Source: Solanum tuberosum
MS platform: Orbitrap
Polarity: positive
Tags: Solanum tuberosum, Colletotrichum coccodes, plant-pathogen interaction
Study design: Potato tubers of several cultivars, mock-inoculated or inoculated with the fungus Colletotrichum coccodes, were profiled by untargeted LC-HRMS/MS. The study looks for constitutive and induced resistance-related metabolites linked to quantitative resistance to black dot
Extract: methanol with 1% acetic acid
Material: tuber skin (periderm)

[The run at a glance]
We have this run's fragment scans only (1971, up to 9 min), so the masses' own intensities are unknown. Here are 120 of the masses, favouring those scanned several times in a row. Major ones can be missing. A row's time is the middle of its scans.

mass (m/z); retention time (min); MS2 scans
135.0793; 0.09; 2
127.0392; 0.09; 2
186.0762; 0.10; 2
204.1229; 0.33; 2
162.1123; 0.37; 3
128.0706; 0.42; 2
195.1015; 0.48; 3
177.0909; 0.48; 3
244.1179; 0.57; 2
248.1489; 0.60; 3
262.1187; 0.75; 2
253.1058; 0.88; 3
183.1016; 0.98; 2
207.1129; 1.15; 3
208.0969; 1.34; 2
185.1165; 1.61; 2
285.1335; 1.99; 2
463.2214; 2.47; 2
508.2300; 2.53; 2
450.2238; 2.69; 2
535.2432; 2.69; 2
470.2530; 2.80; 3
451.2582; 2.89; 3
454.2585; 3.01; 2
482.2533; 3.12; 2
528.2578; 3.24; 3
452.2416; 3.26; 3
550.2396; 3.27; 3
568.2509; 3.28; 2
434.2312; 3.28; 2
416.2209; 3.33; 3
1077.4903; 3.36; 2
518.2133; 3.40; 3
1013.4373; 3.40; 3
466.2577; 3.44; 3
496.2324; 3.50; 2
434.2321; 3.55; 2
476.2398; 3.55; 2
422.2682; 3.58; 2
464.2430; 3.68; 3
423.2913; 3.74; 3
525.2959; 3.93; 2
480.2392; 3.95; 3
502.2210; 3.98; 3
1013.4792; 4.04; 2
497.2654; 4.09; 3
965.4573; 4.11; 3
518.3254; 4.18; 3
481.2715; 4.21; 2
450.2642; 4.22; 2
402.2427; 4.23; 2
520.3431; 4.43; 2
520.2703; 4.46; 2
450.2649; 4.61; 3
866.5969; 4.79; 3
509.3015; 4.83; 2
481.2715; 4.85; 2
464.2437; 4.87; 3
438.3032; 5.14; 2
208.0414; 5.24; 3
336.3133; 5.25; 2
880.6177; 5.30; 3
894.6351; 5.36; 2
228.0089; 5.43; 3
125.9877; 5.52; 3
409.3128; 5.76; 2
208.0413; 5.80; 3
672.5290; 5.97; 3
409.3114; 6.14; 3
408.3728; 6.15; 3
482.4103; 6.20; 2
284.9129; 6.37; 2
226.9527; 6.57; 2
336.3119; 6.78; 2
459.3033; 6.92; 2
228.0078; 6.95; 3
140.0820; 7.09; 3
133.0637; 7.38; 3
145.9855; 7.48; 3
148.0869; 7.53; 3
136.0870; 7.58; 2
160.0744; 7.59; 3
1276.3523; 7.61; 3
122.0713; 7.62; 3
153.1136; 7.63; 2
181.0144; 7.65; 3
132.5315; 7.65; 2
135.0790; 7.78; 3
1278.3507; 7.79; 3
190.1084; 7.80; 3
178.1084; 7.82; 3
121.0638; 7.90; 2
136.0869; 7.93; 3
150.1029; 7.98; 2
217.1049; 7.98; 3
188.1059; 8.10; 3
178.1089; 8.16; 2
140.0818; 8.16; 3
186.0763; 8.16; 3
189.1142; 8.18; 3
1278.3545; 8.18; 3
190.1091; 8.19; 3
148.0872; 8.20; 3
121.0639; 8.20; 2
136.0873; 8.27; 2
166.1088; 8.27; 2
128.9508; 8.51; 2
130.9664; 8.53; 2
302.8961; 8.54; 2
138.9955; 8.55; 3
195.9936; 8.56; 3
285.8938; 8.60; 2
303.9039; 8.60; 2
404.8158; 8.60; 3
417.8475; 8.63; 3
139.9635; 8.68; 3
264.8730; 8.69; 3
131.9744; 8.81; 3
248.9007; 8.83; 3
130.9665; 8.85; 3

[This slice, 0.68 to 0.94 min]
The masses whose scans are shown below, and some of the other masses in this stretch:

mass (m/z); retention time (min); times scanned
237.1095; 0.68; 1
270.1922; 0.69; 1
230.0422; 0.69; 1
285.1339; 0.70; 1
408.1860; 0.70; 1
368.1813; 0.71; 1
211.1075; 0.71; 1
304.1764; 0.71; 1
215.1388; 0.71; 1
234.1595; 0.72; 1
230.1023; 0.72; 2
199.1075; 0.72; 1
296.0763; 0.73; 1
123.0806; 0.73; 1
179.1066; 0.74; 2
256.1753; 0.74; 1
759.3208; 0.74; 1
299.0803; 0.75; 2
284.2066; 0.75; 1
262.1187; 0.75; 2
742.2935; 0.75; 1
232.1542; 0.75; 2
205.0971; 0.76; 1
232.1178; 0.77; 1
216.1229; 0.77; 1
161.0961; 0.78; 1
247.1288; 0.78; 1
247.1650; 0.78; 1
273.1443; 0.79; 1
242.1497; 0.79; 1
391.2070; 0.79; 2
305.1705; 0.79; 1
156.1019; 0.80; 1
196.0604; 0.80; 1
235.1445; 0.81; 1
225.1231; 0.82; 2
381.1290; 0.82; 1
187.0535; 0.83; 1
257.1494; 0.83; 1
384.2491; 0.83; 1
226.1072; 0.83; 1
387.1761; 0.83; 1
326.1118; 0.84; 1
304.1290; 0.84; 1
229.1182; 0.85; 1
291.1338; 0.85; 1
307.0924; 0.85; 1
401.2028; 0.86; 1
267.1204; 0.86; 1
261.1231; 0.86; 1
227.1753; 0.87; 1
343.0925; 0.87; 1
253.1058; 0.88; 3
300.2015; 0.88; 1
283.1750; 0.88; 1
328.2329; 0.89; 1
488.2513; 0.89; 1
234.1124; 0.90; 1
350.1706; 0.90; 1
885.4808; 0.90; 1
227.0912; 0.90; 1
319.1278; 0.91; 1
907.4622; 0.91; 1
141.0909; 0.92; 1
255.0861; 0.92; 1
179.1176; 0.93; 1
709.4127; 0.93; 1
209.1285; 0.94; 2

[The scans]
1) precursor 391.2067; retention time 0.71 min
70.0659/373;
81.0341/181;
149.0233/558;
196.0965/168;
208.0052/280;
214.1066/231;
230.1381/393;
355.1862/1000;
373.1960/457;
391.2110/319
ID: Likely formula C17H30N2O8 ([M+H]+, ion C17H31N2O8+). This scan alone may not settle the call. (p = 0.91).
Structure candidates for C17H30N2O8 [M+H]+, most likely first: CC(C)CC(NCC(=O)C(O)C(O)C(O)CO)C(=O)N1CCCC1C(=O)O (in silico), p=0.13; not listed, p=0.87
Peak formulas, by exact mass: m/z 70.0659 C4H8N+; m/z 81.0341 C5H5O+; m/z 149.0233 C8H5O3+; m/z 196.0965 C10H14NO3+; m/z 230.1381 C11H20NO4+; m/z 355.1862 C17H27N2O6+; m/z 373.1960 C17H29N2O7+; m/z 391.2110 C17H31N2O8+ precursor

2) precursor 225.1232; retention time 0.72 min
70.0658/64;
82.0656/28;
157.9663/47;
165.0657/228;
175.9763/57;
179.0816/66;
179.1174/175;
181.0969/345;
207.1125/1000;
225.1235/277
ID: Likely formula C11H16N2O3 ([M+H]+, ion C11H17N2O3+). (p = 0.95).
Peak formulas, by exact mass: m/z 70.0658 C4H8N+; m/z 165.0657 C8H9N2O2+; m/z 179.0816 C9H11N2O2+; m/z 179.1174 C10H15N2O+; m/z 181.0969 C9H13N2O2+; m/z 207.1125 C11H15N2O2+; m/z 225.1235 C11H17N2O3+ precursor

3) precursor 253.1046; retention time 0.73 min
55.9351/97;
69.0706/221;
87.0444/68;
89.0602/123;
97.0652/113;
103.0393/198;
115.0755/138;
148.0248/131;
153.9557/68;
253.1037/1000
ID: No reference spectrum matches. No confident formula. Low-mass fragments fit 103.0393 C4H7O3+, 89.0602 C4H9O2+, 87.0444 C4H7O2+, 69.0706 C5H9+. Possible markers: 89.0602 (polyethylene glycol unit).

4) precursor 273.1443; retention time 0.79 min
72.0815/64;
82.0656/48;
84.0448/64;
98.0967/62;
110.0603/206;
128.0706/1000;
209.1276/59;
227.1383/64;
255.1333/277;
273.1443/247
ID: Likely formula C12H20N2O5 ([M+H]+, ion C12H21N2O5+). (p = 0.87).
Peak formulas, by exact mass: m/z 72.0815 C4H10N+; m/z 82.0656 C5H8N+; m/z 84.0448 C4H6NO+; m/z 98.0967 C6H12N+; m/z 110.0603 C6H8NO+; m/z 128.0706 C6H10NO2+; m/z 227.1383 C11H19N2O3+; m/z 255.1333 C12H19N2O4+; m/z 273.1443 C12H21N2O5+ precursor

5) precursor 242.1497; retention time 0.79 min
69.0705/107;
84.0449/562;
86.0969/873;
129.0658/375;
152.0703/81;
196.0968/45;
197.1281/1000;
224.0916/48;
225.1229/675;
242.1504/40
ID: [M+H]+ of C11H19N3O3; a weak lead is CC(C)CC1NC(=O)C(CCC(N)=O)NC1=O or something close to it. (p = 0.63). Class: Carboxylic acids and derivatives.
Peak formulas, by exact mass: m/z 69.0705 C5H9+; m/z 84.0449 C4H6NO+; m/z 86.0969 C5H12N+; m/z 129.0658 C5H9N2O2+; m/z 152.0703 C8H10NO2+; m/z 196.0968 C10H14NO3+; m/z 197.1281 C10H17N2O2+; m/z 225.1229 C11H17N2O3+; m/z 242.1504 C11H20N3O3+ precursor

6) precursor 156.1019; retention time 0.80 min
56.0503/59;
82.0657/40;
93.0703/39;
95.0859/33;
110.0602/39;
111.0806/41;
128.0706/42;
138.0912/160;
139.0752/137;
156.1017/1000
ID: Likely formula C8H13NO2 ([M+H]+, ion C8H14NO2+). (p = 0.72).
Peak formulas, by exact mass: m/z 56.0503 C3H6N+; m/z 82.0657 C5H8N+; m/z 93.0703 C7H9+; m/z 95.0859 C7H11+; m/z 110.0602 C6H8NO+; m/z 111.0806 C7H11O+; m/z 128.0706 C6H10NO2+; m/z 138.0912 C8H12NO+; m/z 139.0752 C8H11O2+; m/z 156.1017 C8H14NO2+ precursor

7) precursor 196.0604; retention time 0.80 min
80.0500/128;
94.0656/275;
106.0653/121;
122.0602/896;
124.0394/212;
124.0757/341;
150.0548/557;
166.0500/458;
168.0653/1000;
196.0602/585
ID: The ion is C9H10NO4+. (p = 1.00).
Peak formulas, by exact mass: m/z 80.0500 C5H6N+; m/z 94.0656 C6H8N+; m/z 106.0653 C7H8N+; m/z 122.0602 C7H8NO+; m/z 124.0394 C6H6NO2+; m/z 124.0757 C7H10NO+; m/z 150.0548 C8H8NO2+; m/z 166.0500 C8H8NO3+; m/z 168.0653 C8H10NO3+; m/z 196.0602 C9H10NO4+ precursor

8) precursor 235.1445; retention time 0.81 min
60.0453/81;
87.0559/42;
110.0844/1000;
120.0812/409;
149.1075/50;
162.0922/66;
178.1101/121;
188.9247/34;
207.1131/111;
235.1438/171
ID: The ion is C13H19N2O2+. (p = 0.95).
Peak formulas, by exact mass: m/z 60.0453 C2H6NO+; m/z 87.0559 C3H7N2O+; m/z 120.0812 C8H10N+; m/z 149.1075 C9H13N2+; m/z 162.0922 C10H12NO+; m/z 178.1101 C10H14N2O+•; m/z 207.1131 C11H15N2O2+; m/z 235.1438 C13H19N2O2+ precursor

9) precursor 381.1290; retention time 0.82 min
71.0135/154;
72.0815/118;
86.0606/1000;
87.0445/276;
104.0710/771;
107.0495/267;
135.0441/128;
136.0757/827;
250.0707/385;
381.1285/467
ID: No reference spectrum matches. Tentative formulas, best first: C17H21N2O8+ 0.62. If right, neutral C17H20N2O8, [M+H]+. Under C17H21N2O8+: fragments: 250.0707 C12H12NO5+, 136.0757 C8H10NO+, 135.0441 C8H7O2+, 107.0495 C7H7O+, 104.0710 C4H10NO2+, 87.0445 C4H7O2+, 86.0606 C4H8NO+, 72.0815 C4H10N+, 71.0135 C3H3O2+.

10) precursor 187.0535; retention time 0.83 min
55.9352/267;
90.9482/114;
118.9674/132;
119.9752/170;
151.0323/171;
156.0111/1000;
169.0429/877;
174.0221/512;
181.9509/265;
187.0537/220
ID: Ion formula probably C7H11N2O2S+. The call may need more than this one scan. (p = 0.84).
Structure candidates for C7H10N2O2S [M+H]+, most likely first: 2-(1-hydroxyethyl)-N-methyl-1,3-thiazole-4-carboxamide, CNC(=O)c1csc(C(C)O)n1, p=0.34; not listed, p=0.66
Peak formulas, by exact mass: m/z 151.0323 C7H7N2S+; m/z 156.0111 C6H6NO2S+; m/z 169.0429 C7H9N2OS+; m/z 187.0537 C7H11N2O2S+ precursor

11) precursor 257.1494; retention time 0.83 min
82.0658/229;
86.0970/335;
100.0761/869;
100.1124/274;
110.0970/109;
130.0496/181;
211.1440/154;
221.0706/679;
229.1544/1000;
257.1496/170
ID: The ion is C12H21N2O4+. (p = 0.98).
Peak formulas, by exact mass: m/z 82.0658 C5H8N+; m/z 86.0970 C5H12N+; m/z 100.0761 C5H10NO+; m/z 100.1124 C6H14N+; m/z 110.0970 C7H12N+; m/z 130.0496 C5H8NO3+; m/z 211.1440 C11H19N2O2+; m/z 229.1544 C11H21N2O3+; m/z 257.1496 C12H21N2O4+ precursor

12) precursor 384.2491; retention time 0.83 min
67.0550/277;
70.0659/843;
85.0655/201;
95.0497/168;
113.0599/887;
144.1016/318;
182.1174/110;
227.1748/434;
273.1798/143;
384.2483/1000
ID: Ion formula probably C19H34N3O5+. (p = 0.65).
Peak formulas, by exact mass: m/z 67.0550 C5H7+; m/z 70.0659 C4H8N+; m/z 85.0655 C5H9O+; m/z 95.0497 C6H7O+; m/z 113.0599 C6H9O2+; m/z 144.1016 C7H14NO2+; m/z 182.1174 C10H16NO2+; m/z 227.1748 C12H23N2O2+; m/z 384.2483 C19H34N3O5+ precursor

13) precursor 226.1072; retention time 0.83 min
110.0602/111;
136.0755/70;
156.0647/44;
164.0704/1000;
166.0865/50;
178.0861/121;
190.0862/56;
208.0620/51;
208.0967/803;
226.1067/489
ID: Likely formula C11H15NO4 ([M+H]+, ion C11H16NO4+). (p = 0.97).
Peak formulas, by exact mass: m/z 110.0602 C6H8NO+; m/z 136.0755 C8H10NO+; m/z 164.0704 C9H10NO2+; m/z 166.0865 C9H12NO2+; m/z 178.0861 C10H12NO2+; m/z 190.0862 C11H12NO2+; m/z 208.0967 C11H14NO3+; m/z 226.1067 C11H16NO4+ precursor

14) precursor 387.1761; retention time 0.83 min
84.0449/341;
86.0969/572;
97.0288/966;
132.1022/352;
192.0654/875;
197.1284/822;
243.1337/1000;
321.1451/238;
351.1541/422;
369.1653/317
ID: Ion formula probably C17H27N2O8+. (p = 0.64).
Peak formulas, by exact mass: m/z 84.0449 C4H6NO+; m/z 86.0969 C5H12N+; m/z 97.0288 C5H5O2+; m/z 132.1022 C6H14NO2+; m/z 192.0654 C10H10NO3+; m/z 197.1284 C10H17N2O2+; m/z 243.1337 C11H19N2O4+; m/z 321.1451 C16H21N2O5+; m/z 351.1541 C17H23N2O6+; m/z 369.1653 C17H25N2O7+

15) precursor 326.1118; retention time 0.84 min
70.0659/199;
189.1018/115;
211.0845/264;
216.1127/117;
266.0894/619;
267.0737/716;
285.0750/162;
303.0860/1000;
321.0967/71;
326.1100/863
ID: The ion is C15H17N3NaO4+. This ion alone may not settle the call. (p = 0.95).
Peak formulas, by exact mass: m/z 70.0659 C4H8N+; m/z 189.1018 C11H13N2O+; m/z 211.0845 C11H12N2NaO+; m/z 266.0894 C13H13N3NaO2+; m/z 267.0737 C13H12N2NaO3+; m/z 326.1100 C15H17N3NaO4+ precursor

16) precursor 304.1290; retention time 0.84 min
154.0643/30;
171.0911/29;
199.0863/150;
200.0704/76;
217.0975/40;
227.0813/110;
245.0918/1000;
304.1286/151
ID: The ion is C15H18N3O4+. (p = 0.97). Class: Carboxylic acids and derivatives.
Peak formulas, by exact mass: m/z 199.0863 C12H11N2O+; m/z 200.0704 C12H10NO2+; m/z 227.0813 C13H11N2O2+; m/z 245.0918 C13H13N2O3+; m/z 304.1286 C15H18N3O4+ precursor

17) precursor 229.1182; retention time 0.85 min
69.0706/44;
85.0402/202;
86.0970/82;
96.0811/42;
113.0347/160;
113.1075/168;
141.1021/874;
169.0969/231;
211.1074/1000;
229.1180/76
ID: Likely formula C10H16N2O4 ([M+H]+, ion C10H17N2O4+). (p = 0.96). Class: Carboxylic acids and derivatives.
Structure candidates for C10H16N2O4 [M+H]+, most likely first: CC(C)CC1NC(=O)C(CC(=O)O)NC1=O, p=0.17; 2-(5-butan-2-yl-3,6-dioxopiperazin-2-yl)acetic acid, CCC(C)C1NC(=O)C(CC(=O)O)NC1=O (in silico), p=0.04; not listed, p=0.79
Peak formulas, by exact mass: m/z 69.0706 C5H9+; m/z 85.0402 C3H5N2O+; m/z 86.0970 C5H12N+; m/z 96.0811 C6H10N+; m/z 113.0347 C4H5N2O2+; m/z 113.1075 C6H13N2+; m/z 141.1021 C7H13N2O+; m/z 169.0969 C8H13N2O2+; m/z 211.1074 C10H15N2O3+; m/z 229.1180 C10H17N2O4+ precursor

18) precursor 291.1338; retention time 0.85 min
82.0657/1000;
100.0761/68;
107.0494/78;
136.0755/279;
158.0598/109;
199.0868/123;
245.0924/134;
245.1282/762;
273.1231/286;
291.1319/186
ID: Likely formula C15H18N2O4 ([M+H]+, ion C15H19N2O4+). (p = 0.95). Class: Carboxylic acids and derivatives.
Peak formulas, by exact mass: m/z 82.0657 C5H8N+; m/z 100.0761 C5H10NO+; m/z 107.0494 C7H7O+; m/z 136.0755 C8H10NO+; m/z 158.0598 C10H8NO+; m/z 199.0868 C12H11N2O+; m/z 245.0924 C13H13N2O3+; m/z 245.1282 C14H17N2O2+; m/z 273.1231 C15H17N2O3+; m/z 291.1319 C15H19N2O4+ precursor

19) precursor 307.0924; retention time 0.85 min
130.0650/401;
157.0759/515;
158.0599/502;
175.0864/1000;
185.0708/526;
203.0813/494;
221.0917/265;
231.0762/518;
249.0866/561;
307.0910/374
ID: Likely formula C14H14N2O6 ([M+H]+, ion C14H15N2O6+). (p = 0.83).
Peak formulas, by exact mass: m/z 130.0650 C9H8N+; m/z 157.0759 C10H9N2+; m/z 158.0599 C10H8NO+; m/z 175.0864 C10H11N2O+; m/z 185.0708 C11H9N2O+; m/z 203.0813 C11H11N2O2+; m/z 221.0917 C11H13N2O3+; m/z 231.0762 C12H11N2O3+; m/z 249.0866 C12H13N2O4+; m/z 307.0910 C14H15N2O6+ precursor

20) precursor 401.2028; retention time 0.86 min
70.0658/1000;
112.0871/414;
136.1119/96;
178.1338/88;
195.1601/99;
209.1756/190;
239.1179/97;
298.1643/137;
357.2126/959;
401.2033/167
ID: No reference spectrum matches. Tentative formulas, best first: C17H29N4O7+ 0.08. Losses from the precursor: CO2 to 357.2126. Low-mass fragments fit 136.1119 C9H14N+, 70.0658 C4H8N+. Possible markers: 70.0658 (proline immonium).

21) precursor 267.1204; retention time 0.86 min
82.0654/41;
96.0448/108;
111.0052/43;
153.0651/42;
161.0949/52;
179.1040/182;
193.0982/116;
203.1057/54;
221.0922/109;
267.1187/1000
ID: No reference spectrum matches. No confident formula. Losses from the precursor: CH2O2 + H2O to 203.1057. Low-mass fragments fit 82.0654 C5H8N+.

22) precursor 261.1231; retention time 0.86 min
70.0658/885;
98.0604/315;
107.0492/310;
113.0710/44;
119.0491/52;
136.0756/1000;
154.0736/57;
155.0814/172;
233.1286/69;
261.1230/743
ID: cyclo(tyrosyl-prolyl), C14H16N2O3, [M+H]+, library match (level 2). SMILES C1CC2C(O)=NC(Cc3ccc(O)cc3)C(=O)N2C1. Class: Carboxylic acids and derivatives.
Peak formulas, by exact mass: m/z 70.0658 C4H8N+ pyrrolinium (proline/pyrrolidine immonium); m/z 98.0604 C5H8NO+; m/z 107.0492 C7H7O+ hydroxybenzyl; m/z 113.0710 C5H9N2O+; m/z 119.0491 C8H7O+; m/z 136.0756 C8H10NO+ tyrosine immonium; m/z 155.0814 C7H11N2O2+ (piece *C1N=C(O)C2CCCN2C1=O); m/z 233.1286 C13H17N2O2+; m/z 261.1230 C14H17N2O3+ precursor

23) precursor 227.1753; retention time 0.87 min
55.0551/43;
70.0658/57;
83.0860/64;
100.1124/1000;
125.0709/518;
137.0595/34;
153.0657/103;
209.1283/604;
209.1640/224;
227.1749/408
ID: Likely formula C12H22N2O2 ([M+H]+, ion C12H23N2O2+). (p = 0.76).
Structure candidates for C12H22N2O2 [M+H]+, most likely first: 1,8-diazacyclotetradecane-2,7-dione, O=C1CCCCC(=O)NCCCCCCN1, p=0.25; not listed, p=0.75
Peak formulas, by exact mass: m/z 55.0551 C4H7+; m/z 70.0658 C4H8N+; m/z 83.0860 C6H11+; m/z 100.1124 C6H14N+; m/z 125.0709 C6H9N2O+; m/z 227.1749 C12H23N2O2+ precursor

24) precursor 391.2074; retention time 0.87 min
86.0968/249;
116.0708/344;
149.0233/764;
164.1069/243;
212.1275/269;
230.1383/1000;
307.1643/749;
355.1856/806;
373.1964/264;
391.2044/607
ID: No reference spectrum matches. No confident formula. Losses from the precursor: H2O to 373.1964, 2 H2O to 355.1856. Low-mass fragments fit 116.0708 C5H10NO2+, 86.0968 C5H12N+. Possible markers: 86.0968 (leucine or isoleucine immonium).

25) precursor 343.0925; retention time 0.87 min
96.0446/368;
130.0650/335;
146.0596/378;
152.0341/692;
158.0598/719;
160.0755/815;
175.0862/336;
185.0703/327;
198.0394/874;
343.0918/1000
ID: Likely formula C17H14N2O6 ([M+H]+, ion C17H15N2O6+). (p = 0.82).
Peak formulas, by exact mass: m/z 96.0446 C5H6NO+; m/z 130.0650 C9H8N+; m/z 146.0596 C9H8NO+; m/z 152.0341 C7H6NO3+; m/z 158.0598 C10H8NO+; m/z 160.0755 C10H10NO+; m/z 175.0862 C10H11N2O+; m/z 185.0703 C11H9N2O+; m/z 198.0394 C8H8NO5+; m/z 343.0918 C17H15N2O6+ precursor

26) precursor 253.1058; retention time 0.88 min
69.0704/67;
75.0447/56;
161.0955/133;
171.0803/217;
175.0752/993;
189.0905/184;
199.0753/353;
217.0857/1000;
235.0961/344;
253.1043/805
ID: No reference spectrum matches. Tentative formulas, best first: C13H17O5+ 0.85. If right, neutral C13H16O5, [M+H]+. Under C13H17O5+: peaks explained: 235.0961 C13H15O4+, 217.0857 C13H13O3+, 199.0753 C13H11O2+, 189.0905 C12H13O2+, 175.0752 C11H11O2+, 171.0803 C12H11O+, 75.0447 C3H7O2+, 69.0704 C5H9+. Losses from the precursor: H2O to 235.0961, 2 H2O to 217.0857, 3 H2O to 199.0753, CH2O2 + H2O to 189.0905.

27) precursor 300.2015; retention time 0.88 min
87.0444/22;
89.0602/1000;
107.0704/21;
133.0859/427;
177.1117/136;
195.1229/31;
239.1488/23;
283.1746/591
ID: Best structure, with high confidence: Hexaethylene glycol, OCCOCCOCCOCCOCCOCCO (C12H26O7, [M+NH4]+). (p = 0.95). Class: Organooxygen compounds.
Structure candidates for C12H26O7 [M+NH4]+, most likely first: Hexaethylene glycol, OCCOCCOCCOCCOCCOCCO, p=0.95; not listed, p=0.05
Peak formulas, by exact mass: m/z 89.0602 C4H9O2+ (piece *CCOCCO); m/z 133.0859 C6H13O3+ (piece *CCOCCOCCO); m/z 283.1746 C12H27O7+

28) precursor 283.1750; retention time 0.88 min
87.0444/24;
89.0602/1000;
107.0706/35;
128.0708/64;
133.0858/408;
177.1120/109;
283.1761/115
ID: Appears at about the same time as scan 27, and together they fit one molecule, C12H26O7, as [M+NH4]+ there and [M+H]+ here. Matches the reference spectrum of Hexaethylene glycol. Formula C12H26O7, ion [M+H]+, structure OCCOCCOCCOCCOCCOCCO. Belongs to Organic oxygen compounds > Organooxygen compounds.
Peak formulas, by exact mass: m/z 87.0444 C4H7O2+; m/z 89.0602 C4H9O2+ (piece *CCOCCO); m/z 133.0858 C6H13O3+ (piece *CCOCCOCCO); m/z 177.1120 C8H17O4+ (piece *CCOCCOCCOCCO); m/z 283.1761 C12H27O7+ precursor

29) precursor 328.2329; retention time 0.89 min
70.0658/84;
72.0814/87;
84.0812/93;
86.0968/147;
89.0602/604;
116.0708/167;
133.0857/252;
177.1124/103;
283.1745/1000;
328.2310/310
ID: Ion formula probably C14H34NO7+. (p = 0.70).
Structure candidates for C14H30O7 [M+NH4]+, most likely first: CCOCCOCCOCCOCCOCCOCCO, p=0.38; not listed, p=0.62
Peak formulas, by exact mass: m/z 89.0602 C4H9O2+; m/z 133.0857 C6H13O3+; m/z 177.1124 C8H17O4+; m/z 283.1745 C12H27O7+; m/z 328.2310 C14H34NO7+ precursor

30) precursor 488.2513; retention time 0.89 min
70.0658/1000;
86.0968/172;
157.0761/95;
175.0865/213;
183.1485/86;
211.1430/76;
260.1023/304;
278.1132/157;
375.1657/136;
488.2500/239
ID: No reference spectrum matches. Tentative formulas, best first: C24H34N5O6+ 0.09. Low-mass fragments fit 157.0761 C10H9N2+, 86.0968 C5H12N+, 70.0658 C4H8N+. Possible markers: 86.0968 (leucine or isoleucine immonium), 70.0658 (proline immonium).

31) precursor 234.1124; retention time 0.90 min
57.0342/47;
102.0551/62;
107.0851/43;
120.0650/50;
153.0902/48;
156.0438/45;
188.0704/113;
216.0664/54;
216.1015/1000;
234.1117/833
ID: Likely formula C13H15NO3 ([M+H]+, ion C13H16NO3+). (p = 0.75).
Peak formulas, by exact mass: m/z 57.0342 C3H5O+; m/z 102.0551 C4H8NO2+; m/z 107.0851 C8H11+; m/z 120.0650 C4H10NO3+; m/z 188.0704 C11H10NO2+; m/z 216.1015 C13H14NO2+; m/z 234.1117 C13H16NO3+ precursor

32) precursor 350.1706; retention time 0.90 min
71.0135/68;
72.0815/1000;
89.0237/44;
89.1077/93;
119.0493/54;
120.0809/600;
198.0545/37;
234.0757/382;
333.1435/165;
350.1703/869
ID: [M+H]+ of C17H23N3O5, probably Cathestatin A, NCCCCNC(=O)C(Cc1ccccc1)NC(=O)C1OC1C(=O)O. (p = 0.75). Class: Carboxylic acids and derivatives.
Structure candidates for C17H23N3O5 [M+H]+, most likely first: Cathestatin A, NCCCCNC(=O)C(Cc1ccccc1)NC(=O)C1OC1C(=O)O, p=0.75; not listed, p=0.25
Peak formulas, by exact mass: m/z 71.0135 C3H3O2+; m/z 72.0815 C4H10N+ (piece *CCCCN); m/z 89.0237 C3H5O3+; m/z 89.1077 C4H13N2+ (piece *NCCCCN); m/z 119.0493 C8H7O+; m/z 120.0809 C8H10N+ phenylalanine immonium; m/z 234.0757 C12H12NO4+ (piece *C(Cc1ccccc1)NC(=O)C1OC1C(=O)O); m/z 333.1435 C17H21N2O5+; m/z 350.1703 C17H24N3O5+ precursor

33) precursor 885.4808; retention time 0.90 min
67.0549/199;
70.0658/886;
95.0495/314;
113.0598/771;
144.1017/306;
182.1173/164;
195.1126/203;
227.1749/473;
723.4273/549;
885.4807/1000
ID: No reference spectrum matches. No confident formula. Losses from the precursor: C6H10O5 to 723.4273. Low-mass fragments fit 70.0658 C4H8N+, 67.0549 C5H7+. Possible markers: 70.0658 (proline immonium).

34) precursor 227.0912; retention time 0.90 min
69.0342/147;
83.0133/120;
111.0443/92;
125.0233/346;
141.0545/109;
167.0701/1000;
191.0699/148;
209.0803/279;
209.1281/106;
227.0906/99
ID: Tentatively Lunatinin E, CC(=O)CC(O)Cc1cc(O)c(C)c(=O)o1 (C11H14O5, [M+H]+). (p = 0.61).
Structure candidates for C11H14O5 [M+H]+, most likely first: Lunatinin E, CC(=O)CC(O)Cc1cc(O)c(C)c(=O)o1, p=0.61; Cc1c(O)cc(CC2OC2C(C)O)oc1=O (in silico), p=0.03; not listed, p=0.36
Peak formulas, by exact mass: m/z 69.0342 C4H5O+; m/z 83.0133 C4H3O2+; m/z 111.0443 C6H7O2+; m/z 125.0233 C6H5O3+; m/z 141.0545 C7H9O3+; m/z 167.0701 C9H11O3+; m/z 191.0699 C11H11O3+; m/z 209.0803 C11H13O4+; m/z 227.0906 C11H15O5+ precursor

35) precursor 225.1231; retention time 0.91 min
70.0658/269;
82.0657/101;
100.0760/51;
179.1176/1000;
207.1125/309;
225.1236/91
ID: Comes out with scan 5, and the two masses fit one molecule, C11H19N3O3, as [M+H]+ there and [M+H-NH3]+ here. So this ion is probably C11H17N2O3+.
Peak formulas, by exact mass: m/z 70.0658 C4H8N+; m/z 82.0657 C5H8N+; m/z 100.0760 C5H10NO+; m/z 179.1176 C10H15N2O+; m/z 207.1125 C11H15N2O2+; m/z 225.1236 C11H17N2O3+ precursor

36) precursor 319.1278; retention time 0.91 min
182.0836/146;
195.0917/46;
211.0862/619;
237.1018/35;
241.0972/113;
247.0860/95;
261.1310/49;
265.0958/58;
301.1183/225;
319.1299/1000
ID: Likely formula C16H18N2O5 ([M+H]+, ion C16H19N2O5+). (p = 0.99).
Structure candidates for C16H18N2O5 [M+H]+, most likely first: 1-(1H-perimidin-2-yl)pentane-1,2,3,4,5-pentol, OCC(O)C(O)C(O)C(O)C1=Nc2cccc3cccc(c23)N1, p=0.16; 1-(9H-pyrido[3,4-b]indol-1-yl)pentane-1,2,3,4,5-pentol, OCC(O)C(O)C(O)C(O)c1nccc2c1[nH]c1ccccc12 (in silico), p=0.13; 1-(1H-benzo[f]benzimidazol-2-yl)pentane-1,2,3,4,5-pentol, OCC(O)C(O)C(O)C(O)c1nc2cc3ccccc3cc2[nH]1, p=0.13; OCc1cc2c([nH]c3ccccc32)c(C(O)C(O)C(O)CO)n1, p=0.06; not listed, p=0.52
Peak formulas, by exact mass: m/z 182.0836 C12H10N2+•; m/z 195.0917 C13H11N2+; m/z 211.0862 C13H11N2O+; m/z 237.1018 C15H13N2O+; m/z 241.0972 C14H13N2O2+; m/z 247.0860 C16H11N2O+; m/z 301.1183 C16H17N2O4+; m/z 319.1299 C16H19N2O5+ precursor

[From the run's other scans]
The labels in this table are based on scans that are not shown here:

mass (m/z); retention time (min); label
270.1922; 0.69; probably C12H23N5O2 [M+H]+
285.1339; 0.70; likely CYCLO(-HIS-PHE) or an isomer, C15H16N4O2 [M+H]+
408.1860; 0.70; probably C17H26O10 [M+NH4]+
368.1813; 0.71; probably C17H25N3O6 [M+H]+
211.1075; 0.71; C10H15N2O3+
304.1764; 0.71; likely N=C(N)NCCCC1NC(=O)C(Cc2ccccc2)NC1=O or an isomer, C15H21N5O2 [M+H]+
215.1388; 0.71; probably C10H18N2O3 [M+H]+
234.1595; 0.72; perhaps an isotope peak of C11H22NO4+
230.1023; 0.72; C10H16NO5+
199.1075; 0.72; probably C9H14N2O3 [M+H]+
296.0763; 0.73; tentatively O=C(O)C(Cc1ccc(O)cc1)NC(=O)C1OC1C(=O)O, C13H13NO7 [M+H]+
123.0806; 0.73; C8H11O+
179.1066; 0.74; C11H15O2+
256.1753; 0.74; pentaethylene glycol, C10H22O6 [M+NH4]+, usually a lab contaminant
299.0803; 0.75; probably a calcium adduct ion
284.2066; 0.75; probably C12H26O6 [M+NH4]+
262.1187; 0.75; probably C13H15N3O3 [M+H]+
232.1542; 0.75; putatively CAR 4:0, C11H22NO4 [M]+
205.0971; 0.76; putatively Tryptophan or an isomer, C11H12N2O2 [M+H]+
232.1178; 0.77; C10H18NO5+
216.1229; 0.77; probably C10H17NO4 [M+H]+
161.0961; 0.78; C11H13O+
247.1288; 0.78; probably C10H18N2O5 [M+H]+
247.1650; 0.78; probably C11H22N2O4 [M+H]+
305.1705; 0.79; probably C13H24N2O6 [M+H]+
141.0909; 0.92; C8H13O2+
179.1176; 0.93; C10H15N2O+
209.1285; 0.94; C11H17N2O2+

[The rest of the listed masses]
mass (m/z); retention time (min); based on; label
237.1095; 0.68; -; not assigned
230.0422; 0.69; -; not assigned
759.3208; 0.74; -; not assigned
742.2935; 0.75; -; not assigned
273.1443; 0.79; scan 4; probably C12H20N2O5 [M+H]+
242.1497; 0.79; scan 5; tentatively CC(C)CC1NC(=O)C(CCC(N)=O)NC1=O or an isomer, C11H19N3O3 [M+H]+
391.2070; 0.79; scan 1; probably C17H30N2O8 [M+H]+
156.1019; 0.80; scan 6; probably C8H13NO2 [M+H]+
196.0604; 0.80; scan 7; C9H10NO4+
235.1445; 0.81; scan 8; C13H19N2O2+
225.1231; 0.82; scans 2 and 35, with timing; probably [M+H-NH3]+ of the molecule that gives 242.1497 (tentatively CC(C)CC1NC(=O)C(CCC(N)=O)NC1=O or an isomer)
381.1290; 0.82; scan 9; not assigned
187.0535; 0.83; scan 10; tentatively C7H11N2O2S+
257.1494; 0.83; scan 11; C12H21N2O4+
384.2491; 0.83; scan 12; tentatively C19H34N3O5+
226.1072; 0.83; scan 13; probably C11H15NO4 [M+H]+
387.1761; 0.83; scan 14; tentatively C17H27N2O8+
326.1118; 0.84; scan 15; probably C15H17N3NaO4+
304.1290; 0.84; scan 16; C15H18N3O4+
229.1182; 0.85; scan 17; probably C10H16N2O4 [M+H]+
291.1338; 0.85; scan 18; probably C15H18N2O4 [M+H]+
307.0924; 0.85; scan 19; probably C14H14N2O6 [M+H]+
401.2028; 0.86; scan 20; not assigned
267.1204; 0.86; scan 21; not assigned
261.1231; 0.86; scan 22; putatively cyclo(tyrosyl-prolyl), C14H16N2O3 [M+H]+
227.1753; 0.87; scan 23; probably C12H22N2O2 [M+H]+
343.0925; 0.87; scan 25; probably C17H14N2O6 [M+H]+
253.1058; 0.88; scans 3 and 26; not assigned
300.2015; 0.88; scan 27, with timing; probably [M+NH4]+ of the molecule that gives 283.1750 (putatively Hexaethylene glycol), usually a lab contaminant
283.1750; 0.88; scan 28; putatively Hexaethylene glycol, C12H26O7 [M+H]+, usually a lab contaminant
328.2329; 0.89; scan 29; tentatively C14H34NO7+
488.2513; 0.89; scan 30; not assigned
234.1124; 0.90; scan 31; probably C13H15NO3 [M+H]+
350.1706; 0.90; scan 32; likely Cathestatin A, C17H23N3O5 [M+H]+
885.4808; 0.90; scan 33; not assigned
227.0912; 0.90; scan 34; tentatively Lunatinin E, C11H14O5 [M+H]+
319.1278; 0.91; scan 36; probably C16H18N2O5 [M+H]+
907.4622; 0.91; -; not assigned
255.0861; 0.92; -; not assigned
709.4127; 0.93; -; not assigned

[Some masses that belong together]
- At 0.79 min, 2 masses probably come from one molecule, tentatively CC(C)CC1NC(=O)C(CCC(N)=O)NC1=O or an isomer (C11H19N3O3): 242.1497 [M+H]+ and 225.1231 [M+H-NH3]+.
- At 0.88 min, 2 masses probably come from one molecule, putatively Hexaethylene glycol (C12H26O7), usually a lab contaminant: 283.1750 [M+H]+ and 300.2015 [M+NH4]+.